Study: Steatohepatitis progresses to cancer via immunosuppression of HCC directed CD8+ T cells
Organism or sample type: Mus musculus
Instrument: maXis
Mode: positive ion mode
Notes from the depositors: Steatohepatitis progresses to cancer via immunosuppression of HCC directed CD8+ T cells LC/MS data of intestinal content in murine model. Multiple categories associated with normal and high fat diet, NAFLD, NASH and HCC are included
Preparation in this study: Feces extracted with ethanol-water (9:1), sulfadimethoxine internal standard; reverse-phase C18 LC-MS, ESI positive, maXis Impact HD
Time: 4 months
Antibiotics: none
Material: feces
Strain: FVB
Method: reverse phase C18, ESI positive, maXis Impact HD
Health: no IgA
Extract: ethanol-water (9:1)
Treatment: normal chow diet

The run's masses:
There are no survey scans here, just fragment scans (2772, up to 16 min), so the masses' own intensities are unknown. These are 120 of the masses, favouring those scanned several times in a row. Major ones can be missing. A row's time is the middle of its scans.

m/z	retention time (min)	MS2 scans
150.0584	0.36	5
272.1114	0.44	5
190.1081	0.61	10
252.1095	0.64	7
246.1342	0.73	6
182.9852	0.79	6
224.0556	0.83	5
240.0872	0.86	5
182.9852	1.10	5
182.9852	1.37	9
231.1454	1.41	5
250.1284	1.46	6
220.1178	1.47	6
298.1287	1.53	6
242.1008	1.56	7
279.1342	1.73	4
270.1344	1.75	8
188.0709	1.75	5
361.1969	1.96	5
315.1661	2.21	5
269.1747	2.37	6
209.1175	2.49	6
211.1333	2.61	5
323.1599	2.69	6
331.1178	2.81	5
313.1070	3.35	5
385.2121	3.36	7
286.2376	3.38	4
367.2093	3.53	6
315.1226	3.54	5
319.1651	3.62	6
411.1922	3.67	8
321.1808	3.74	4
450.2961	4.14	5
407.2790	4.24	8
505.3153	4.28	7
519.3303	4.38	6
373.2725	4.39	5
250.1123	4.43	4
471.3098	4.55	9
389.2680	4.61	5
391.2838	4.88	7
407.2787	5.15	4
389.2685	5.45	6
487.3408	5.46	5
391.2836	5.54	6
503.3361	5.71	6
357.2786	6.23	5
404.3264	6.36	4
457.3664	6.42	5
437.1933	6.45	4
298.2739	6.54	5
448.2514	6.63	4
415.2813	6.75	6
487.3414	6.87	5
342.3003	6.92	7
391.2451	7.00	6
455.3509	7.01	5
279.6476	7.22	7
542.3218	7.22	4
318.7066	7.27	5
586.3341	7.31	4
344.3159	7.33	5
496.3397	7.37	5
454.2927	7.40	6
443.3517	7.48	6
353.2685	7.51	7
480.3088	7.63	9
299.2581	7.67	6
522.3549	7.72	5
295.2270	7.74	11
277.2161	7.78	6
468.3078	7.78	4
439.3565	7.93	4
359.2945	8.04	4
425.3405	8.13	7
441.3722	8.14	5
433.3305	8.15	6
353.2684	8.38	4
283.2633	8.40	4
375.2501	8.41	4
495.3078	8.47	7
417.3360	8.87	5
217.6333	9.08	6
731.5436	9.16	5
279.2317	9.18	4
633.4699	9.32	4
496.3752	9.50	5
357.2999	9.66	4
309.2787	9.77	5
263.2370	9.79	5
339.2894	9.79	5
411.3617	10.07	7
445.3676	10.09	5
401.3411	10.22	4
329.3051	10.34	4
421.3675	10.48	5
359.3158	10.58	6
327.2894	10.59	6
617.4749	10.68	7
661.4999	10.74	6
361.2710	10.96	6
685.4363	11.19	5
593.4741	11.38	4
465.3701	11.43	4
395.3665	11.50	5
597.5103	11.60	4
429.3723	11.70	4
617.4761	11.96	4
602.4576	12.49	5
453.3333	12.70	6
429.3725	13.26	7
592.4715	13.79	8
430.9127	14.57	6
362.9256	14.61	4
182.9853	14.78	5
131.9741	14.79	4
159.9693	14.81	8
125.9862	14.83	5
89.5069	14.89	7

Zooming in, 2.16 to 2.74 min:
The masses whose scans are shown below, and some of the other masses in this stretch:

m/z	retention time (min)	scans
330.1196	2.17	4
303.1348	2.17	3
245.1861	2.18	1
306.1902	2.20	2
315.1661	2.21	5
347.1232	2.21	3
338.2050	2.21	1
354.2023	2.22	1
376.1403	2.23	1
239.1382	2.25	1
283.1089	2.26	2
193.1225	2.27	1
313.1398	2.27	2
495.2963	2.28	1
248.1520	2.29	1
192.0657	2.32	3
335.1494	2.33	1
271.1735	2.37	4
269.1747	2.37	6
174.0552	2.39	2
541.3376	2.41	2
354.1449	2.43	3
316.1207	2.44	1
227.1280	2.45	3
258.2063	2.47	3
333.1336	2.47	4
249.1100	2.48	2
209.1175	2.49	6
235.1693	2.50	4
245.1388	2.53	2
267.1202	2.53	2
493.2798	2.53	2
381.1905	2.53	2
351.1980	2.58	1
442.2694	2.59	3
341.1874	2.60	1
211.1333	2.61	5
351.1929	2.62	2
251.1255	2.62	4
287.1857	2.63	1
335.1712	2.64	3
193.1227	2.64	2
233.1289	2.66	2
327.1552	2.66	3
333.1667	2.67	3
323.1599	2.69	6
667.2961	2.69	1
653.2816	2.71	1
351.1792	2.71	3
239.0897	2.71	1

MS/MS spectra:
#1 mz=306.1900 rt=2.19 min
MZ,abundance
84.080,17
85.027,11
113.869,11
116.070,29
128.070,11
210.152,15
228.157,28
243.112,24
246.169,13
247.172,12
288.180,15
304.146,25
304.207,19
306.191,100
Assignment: Losses from the precursor: H2O to 288.180, C2H4O2 to 246.169. By mass alone: 116.070 C5H10NO2+, 84.080 C5H10N+. No formula scored well. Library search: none.

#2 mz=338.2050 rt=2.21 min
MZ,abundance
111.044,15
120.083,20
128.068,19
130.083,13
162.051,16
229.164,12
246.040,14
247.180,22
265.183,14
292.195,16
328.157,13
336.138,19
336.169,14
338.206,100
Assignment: Tentative composition C15H29N3NaO4+. Another ion of the same compound would help confirm this.

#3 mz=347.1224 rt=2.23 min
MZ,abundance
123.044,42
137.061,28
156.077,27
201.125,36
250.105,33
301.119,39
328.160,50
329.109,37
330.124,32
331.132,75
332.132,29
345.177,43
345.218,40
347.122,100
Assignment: Tentative composition C17H19N2O6+. This scan alone may not settle the call.

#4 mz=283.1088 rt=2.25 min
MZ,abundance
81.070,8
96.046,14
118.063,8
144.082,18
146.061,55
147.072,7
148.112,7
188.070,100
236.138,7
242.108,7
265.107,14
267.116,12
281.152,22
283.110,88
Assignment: By mass alone: 148.112 C10H14N+, 81.070 C6H9+. No formula scored well. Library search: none.

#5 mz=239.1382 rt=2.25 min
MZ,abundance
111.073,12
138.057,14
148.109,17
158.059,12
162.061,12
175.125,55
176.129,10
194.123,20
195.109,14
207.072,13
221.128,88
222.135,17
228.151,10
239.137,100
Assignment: Losses from the precursor: H2O to 221.128. No formula scored well. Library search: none.

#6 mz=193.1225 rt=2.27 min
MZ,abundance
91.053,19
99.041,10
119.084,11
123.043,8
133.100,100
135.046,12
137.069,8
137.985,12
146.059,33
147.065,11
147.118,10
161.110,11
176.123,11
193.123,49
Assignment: The ion is C12H17O2+. Confidence 0.95.
Peak formulas, by exact mass:
119.084: C9H11+
133.100: C10H13+
193.123: precursor

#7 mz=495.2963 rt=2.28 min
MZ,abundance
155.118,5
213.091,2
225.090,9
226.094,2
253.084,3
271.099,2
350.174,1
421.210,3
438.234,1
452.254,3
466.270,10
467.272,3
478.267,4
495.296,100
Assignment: Likely formula C28H38N4O4 ([M+H]+, ion C28H39N4O4+). Confidence 0.96.
Chance of each structure for C28H38N4O4 [M+H]+:
O=C1CC2NCCCNCCCCN(CCCN1)C(=O)CCc1ccc(O)c(c1)Oc1ccc2cc1 (in silico) (8%)
O=C1CC2NCCCNCCCCN(CCCN1)C(=O)C(Cc1ccc(O)cc1)c1cc2ccc1O (in silico) (3%)
something else (89%)
Peak formulas, by exact mass:
155.118: C8H15N2O+
213.091: C14H13O2+
225.090: C15H13O2+
253.084: C14H11N3O2+•
350.174: C22H24NO3+
421.210: C25H29N2O4+
452.254: C26H34N3O4+
466.270: C27H36N3O4+
478.267: C28H36N3O4+
495.296: precursor

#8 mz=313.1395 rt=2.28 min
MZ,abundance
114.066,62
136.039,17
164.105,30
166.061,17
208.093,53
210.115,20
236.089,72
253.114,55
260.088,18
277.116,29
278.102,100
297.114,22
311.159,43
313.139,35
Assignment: Tentative composition C14H21N2O6+. This scan alone may not settle the call.

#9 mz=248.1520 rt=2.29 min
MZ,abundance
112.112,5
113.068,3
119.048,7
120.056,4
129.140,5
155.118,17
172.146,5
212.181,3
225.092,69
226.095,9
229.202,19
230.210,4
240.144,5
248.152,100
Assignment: By mass alone: 155.118 C8H15N2O+, 112.112 C7H14N+. No formula scored well. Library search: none.

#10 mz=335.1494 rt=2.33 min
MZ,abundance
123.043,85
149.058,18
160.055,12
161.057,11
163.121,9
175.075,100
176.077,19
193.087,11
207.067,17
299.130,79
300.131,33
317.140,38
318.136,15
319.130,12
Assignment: Tentative composition C18H23O6+.

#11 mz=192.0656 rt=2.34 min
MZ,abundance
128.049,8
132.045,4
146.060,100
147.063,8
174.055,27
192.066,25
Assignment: [M+H]+ of C10H9NO3, probably (2-oxo-2,3-dihydro-1H-indol-3-yl)acetic acid, O=C(O)CC1C(O)=Nc2ccccc21. Confidence 0.78. Likely class: Indoles and derivatives.
Chance of each structure for C10H9NO3 [M+H]+:
(2-oxo-2,3-dihydro-1H-indol-3-yl)acetic acid, O=C(O)CC1C(O)=Nc2ccccc21 (78%)
4-hydroxy-1,2-dihydroquinoline-2-carboxylic acid, O=C(O)C1C=C(O)c2ccccc2N1 (3%)
something else (19%)
Peak formulas, by exact mass:
128.049: C9H6N+
132.045: C8H6NO+ from *C1C(O)=Nc2ccccc21
146.060: C9H8NO+
174.055: C10H8NO2+
192.066: precursor

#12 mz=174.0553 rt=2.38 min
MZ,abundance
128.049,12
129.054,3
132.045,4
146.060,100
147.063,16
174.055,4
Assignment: Comes out with scan 11, and the two masses fit one molecule, C10H9NO3, as [M+H]+ there and [M+H-H2O]+ here. That would make the ion C10H8NO2+.
Chance of each structure:
N-Phenylmaleimide, O=C1C=CC(=O)N1c1ccccc1 as [M+H]+ (9%)
(2-oxo-2,3-dihydro-1H-indol-3-yl)acetic acid, O=C(O)CC1C(O)=Nc2ccccc21 as [M+H-H2O]+ (6%)
something else (85%)
Peak formulas, by exact mass:
128.049: C9H6N+
146.060: C9H8NO+
174.055: precursor

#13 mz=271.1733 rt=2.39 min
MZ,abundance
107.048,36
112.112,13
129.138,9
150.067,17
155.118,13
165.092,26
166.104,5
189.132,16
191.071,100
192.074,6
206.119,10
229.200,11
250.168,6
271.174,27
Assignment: By mass alone: 129.138 C7H17N2+, 112.112 C7H14N+. No formula scored well. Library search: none.

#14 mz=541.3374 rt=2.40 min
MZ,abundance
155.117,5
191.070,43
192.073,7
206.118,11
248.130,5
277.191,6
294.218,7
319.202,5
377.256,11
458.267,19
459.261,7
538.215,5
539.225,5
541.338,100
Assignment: Likely formula C30H44N4O5 ([M+H]+, ion C30H45N4O5+). Confidence 0.72.
Peak formulas, by exact mass:
155.117: C8H15N2O+
191.070: C11H11O3+
206.118: C12H16NO2+
248.130: C17H16N2+•
277.191: C16H25N2O2+
294.218: C16H28N3O2+
319.202: C18H27N2O3+
541.338: precursor

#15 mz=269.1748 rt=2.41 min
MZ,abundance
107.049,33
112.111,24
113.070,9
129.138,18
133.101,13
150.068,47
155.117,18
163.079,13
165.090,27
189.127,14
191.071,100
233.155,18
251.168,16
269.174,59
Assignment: Likely formula C15H24O4 ([M+H]+, ion C15H25O4+).

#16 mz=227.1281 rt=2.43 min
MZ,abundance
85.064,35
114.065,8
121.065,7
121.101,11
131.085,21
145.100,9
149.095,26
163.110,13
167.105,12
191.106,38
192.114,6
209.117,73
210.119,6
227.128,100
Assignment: [M+H]+ of C12H18O4; a weak lead is 12-hydroxyjasmonic acid, O=C(O)CC1CCC(=O)C1CC=CCCO or something close to it. Confidence 0.69.
Chance of each structure for C12H18O4 [M+H]+:
12-hydroxyjasmonic acid, O=C(O)CC1CCC(=O)C1CC=CCCO (45%)
4'-hydroxyjasmonic acid, CC(O)C=CCC1C(=O)CCC1CC(=O)O (3%)
something else (52%)
Peak formulas, by exact mass:
85.064: C5H9O+
121.065: C8H9O+
121.101: C9H13+
131.085: C10H11+
149.095: C10H13O+
191.106: C12H15O2+
209.117: C12H17O3+
227.128: precursor

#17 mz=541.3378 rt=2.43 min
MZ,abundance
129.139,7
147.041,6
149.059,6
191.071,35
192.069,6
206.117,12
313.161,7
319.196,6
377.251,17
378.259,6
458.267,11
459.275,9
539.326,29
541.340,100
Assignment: Tentative composition C30H45N4O5+. This scan alone may not settle the call.

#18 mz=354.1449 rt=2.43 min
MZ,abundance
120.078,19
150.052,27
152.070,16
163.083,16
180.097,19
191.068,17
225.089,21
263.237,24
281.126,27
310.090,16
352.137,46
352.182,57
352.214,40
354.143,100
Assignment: No formula scored well. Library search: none.

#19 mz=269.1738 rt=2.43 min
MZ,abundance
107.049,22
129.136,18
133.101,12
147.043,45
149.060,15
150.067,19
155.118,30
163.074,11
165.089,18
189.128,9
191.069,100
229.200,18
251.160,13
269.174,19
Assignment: Tentative composition C15H25O4+. This scan alone may not settle the call.

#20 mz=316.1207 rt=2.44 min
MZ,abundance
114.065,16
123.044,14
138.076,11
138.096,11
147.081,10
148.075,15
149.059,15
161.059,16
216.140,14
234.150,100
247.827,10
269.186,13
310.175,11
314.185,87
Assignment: By mass alone: 123.044 C7H7O2+, 114.065 C4H8N3O+. No formula scored well. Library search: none.

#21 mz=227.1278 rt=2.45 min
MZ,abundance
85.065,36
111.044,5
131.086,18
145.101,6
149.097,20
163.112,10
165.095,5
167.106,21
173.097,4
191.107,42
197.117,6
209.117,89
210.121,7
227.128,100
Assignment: [M+H]+ of C12H18O4; probably 12-hydroxyjasmonic acid, O=C(O)CC1CCC(=O)C1CC=CCCO or a near isomer. Confidence 0.72.
Chance of each structure for C12H18O4 [M+H]+:
12-hydroxyjasmonic acid, O=C(O)CC1CCC(=O)C1CC=CCCO (47%)
4'-hydroxyjasmonic acid, CC(O)C=CCC1C(=O)CCC1CC(=O)O (3%)
something else (50%)
Peak formulas, by exact mass:
85.065: C5H9O+
111.044: C6H7O2+
131.086: C10H11+
145.101: C11H13+
163.112: C11H15O+
167.106: C10H15O2+
191.107: C12H15O2+
197.117: C11H17O3+
209.117: C12H17O3+
227.128: precursor

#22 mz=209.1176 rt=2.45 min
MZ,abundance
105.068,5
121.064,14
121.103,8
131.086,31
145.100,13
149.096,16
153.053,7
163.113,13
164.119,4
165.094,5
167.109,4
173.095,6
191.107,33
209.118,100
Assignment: The ion is C12H17O3+. Confidence 1.00.
Peak formulas, by exact mass:
121.064: C8H9O+
131.086: C10H11+
145.100: C11H13+
149.096: C10H13O+
173.095: C12H13O+
191.107: C12H15O2+
209.118: precursor

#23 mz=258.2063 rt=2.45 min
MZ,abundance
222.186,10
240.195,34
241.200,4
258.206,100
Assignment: Likely formula C14H27NO3 ([M+H]+, ion C14H28NO3+). This scan alone may not settle the call. Confidence 0.78.
Peak formulas, by exact mass:
240.195: C14H26NO2+
258.206: precursor

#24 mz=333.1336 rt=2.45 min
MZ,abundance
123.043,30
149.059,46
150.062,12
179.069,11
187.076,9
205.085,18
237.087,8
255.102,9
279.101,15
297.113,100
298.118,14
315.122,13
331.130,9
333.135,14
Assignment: Tentative composition C18H21O6+. This scan alone may not settle the call. Confidence 0.82.
Peak formulas, by exact mass:
123.043: C7H7O2+
149.059: C9H9O2+
179.069: C10H11O3+
205.085: C12H13O3+
255.102: C16H15O3+
279.101: C18H15O3+
297.113: C18H17O4+
315.122: C18H19O5+
333.135: precursor

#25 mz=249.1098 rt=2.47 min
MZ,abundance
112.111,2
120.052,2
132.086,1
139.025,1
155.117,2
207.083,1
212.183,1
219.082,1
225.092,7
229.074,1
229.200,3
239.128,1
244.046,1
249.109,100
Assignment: Elutes with scan 21, and together they fit one molecule, C12H18O4, as [M+H]+ there and [M+Na]+ here. The ion is then C12H18NaO4+.

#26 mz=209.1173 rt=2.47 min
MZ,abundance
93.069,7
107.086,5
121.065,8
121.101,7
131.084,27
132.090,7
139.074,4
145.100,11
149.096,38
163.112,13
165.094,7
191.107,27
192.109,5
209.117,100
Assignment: The ion is C12H17O3+. This scan alone may not settle the call. Confidence 0.97.
Peak formulas, by exact mass:
93.069: C7H9+
107.086: C8H11+
121.065: C8H9O+
121.101: C9H13+
149.096: C10H13O+
163.112: C11H15O+
191.107: C12H15O2+
209.117: precursor

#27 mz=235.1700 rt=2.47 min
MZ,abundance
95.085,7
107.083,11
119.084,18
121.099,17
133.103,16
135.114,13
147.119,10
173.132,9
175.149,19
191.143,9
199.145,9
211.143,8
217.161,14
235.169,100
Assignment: Losses from the precursor: C2H4O2 to 175.149. By mass alone: 173.132 C13H17+, 95.085 C7H11+. No formula scored well. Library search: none.

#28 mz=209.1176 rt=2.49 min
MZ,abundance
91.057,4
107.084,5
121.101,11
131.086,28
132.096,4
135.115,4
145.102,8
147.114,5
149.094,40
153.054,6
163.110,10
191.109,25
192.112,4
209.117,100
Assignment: The ion is C12H17O3+.

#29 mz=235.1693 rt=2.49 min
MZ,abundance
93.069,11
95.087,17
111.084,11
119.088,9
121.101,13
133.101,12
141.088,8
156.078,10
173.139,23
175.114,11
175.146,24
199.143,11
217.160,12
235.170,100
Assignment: By mass alone: 133.101 C10H13+, 121.101 C9H13+, 93.069 C7H9+. No formula scored well. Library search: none.

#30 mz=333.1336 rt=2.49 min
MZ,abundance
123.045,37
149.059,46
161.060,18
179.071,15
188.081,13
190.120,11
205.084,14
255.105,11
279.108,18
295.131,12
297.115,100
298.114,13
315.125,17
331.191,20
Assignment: Tentative composition C18H21O6+.

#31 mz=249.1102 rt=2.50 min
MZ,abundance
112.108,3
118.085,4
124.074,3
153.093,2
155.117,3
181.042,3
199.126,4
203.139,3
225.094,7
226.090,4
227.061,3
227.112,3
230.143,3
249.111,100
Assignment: Comes out with scan 21, and the two masses fit one molecule, C12H18O4, as [M+H]+ there and [M+Na]+ here. That would make the ion C12H18NaO4+.

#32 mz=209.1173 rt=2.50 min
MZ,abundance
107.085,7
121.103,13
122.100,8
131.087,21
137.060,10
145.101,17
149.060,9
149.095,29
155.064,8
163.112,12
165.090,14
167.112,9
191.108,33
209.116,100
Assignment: Likely formula C12H16O3 ([M+H]+, ion C12H17O3+).

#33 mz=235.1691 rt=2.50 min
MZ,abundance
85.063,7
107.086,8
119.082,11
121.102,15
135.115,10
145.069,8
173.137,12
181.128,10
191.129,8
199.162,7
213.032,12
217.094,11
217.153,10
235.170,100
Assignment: The ion is C15H23O2+.

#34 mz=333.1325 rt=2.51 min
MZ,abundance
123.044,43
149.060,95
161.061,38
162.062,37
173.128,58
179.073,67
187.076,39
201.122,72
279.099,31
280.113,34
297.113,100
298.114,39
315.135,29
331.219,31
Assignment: Losses from the precursor: C6H10O4 to 187.076. No formula scored well. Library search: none.

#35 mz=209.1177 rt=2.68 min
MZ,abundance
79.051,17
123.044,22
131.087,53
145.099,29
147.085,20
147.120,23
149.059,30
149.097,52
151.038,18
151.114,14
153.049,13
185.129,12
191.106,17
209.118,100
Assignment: Tentative composition C12H17O3+.

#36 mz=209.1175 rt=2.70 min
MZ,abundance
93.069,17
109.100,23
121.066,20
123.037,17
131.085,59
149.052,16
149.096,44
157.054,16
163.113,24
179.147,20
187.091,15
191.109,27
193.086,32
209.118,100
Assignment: The ion is C12H17O3+.

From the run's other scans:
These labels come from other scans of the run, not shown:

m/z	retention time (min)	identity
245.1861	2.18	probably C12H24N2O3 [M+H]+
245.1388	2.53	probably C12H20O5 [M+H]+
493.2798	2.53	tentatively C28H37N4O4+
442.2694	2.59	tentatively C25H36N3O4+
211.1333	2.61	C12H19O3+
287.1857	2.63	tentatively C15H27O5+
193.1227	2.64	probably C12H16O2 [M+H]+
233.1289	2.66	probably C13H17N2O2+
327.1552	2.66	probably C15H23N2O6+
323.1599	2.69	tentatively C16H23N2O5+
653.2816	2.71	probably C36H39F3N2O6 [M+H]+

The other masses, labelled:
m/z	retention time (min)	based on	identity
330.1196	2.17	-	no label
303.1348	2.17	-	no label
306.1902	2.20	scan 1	no label
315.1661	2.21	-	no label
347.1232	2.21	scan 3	tentatively C17H19N2O6+
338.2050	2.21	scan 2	tentatively C15H29N3NaO4+
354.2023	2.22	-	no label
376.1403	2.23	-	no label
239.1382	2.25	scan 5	no label
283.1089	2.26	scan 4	no label
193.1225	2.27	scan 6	C12H17O2+
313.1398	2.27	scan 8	tentatively C14H21N2O6+
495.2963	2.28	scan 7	probably C28H38N4O4 [M+H]+
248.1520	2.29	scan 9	no label
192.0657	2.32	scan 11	likely (2-oxo-2,3-dihydro-1H-indol-3-yl)acetic acid, C10H9NO3 [M+H]+
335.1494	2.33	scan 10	tentatively C18H23O6+
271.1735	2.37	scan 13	no label
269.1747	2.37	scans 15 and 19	probably C15H24O4 [M+H]+
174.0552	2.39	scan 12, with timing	probably [M+H-H2O]+ of the molecule that gives 192.0657 (likely (2-oxo-2,3-dihydro-1H-indol-3-yl)acetic acid)
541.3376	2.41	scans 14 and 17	probably C30H44N4O5 [M+H]+
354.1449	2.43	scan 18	no label
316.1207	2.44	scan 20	no label
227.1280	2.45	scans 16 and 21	likely 12-hydroxyjasmonic acid or an isomer, C12H18O4 [M+H]+
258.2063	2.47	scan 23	probably C14H27NO3 [M+H]+
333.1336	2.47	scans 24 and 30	tentatively C18H21O6+
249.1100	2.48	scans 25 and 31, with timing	probably [M+Na]+ of the molecule that gives 227.1280 (likely 12-hydroxyjasmonic acid or an isomer)
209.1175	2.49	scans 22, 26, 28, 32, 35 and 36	probably C12H16O3 [M+H]+
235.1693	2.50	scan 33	probably C15H23O2+
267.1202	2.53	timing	probably [M+Na]+ of the molecule that gives 245.1388 (C12H20O5)
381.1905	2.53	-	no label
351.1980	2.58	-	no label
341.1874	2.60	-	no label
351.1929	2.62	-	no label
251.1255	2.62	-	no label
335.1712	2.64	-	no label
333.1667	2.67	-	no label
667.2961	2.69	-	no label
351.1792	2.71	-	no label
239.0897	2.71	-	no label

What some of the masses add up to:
- At 2.32 min, 2 masses probably come from one molecule, likely (2-oxo-2,3-dihydro-1H-indol-3-yl)acetic acid (C10H9NO3): 192.0657 [M+H]+ and 174.0552 [M+H-H2O]+.
- At 2.45 min, 2 masses probably come from one molecule, likely 12-hydroxyjasmonic acid or an isomer (C12H18O4): 227.1280 [M+H]+ and 249.1100 [M+Na]+.
- At 2.53 min, 2 masses probably come from one molecule, C12H20O5: 245.1388 [M+H]+ and 267.1202 [M+Na]+.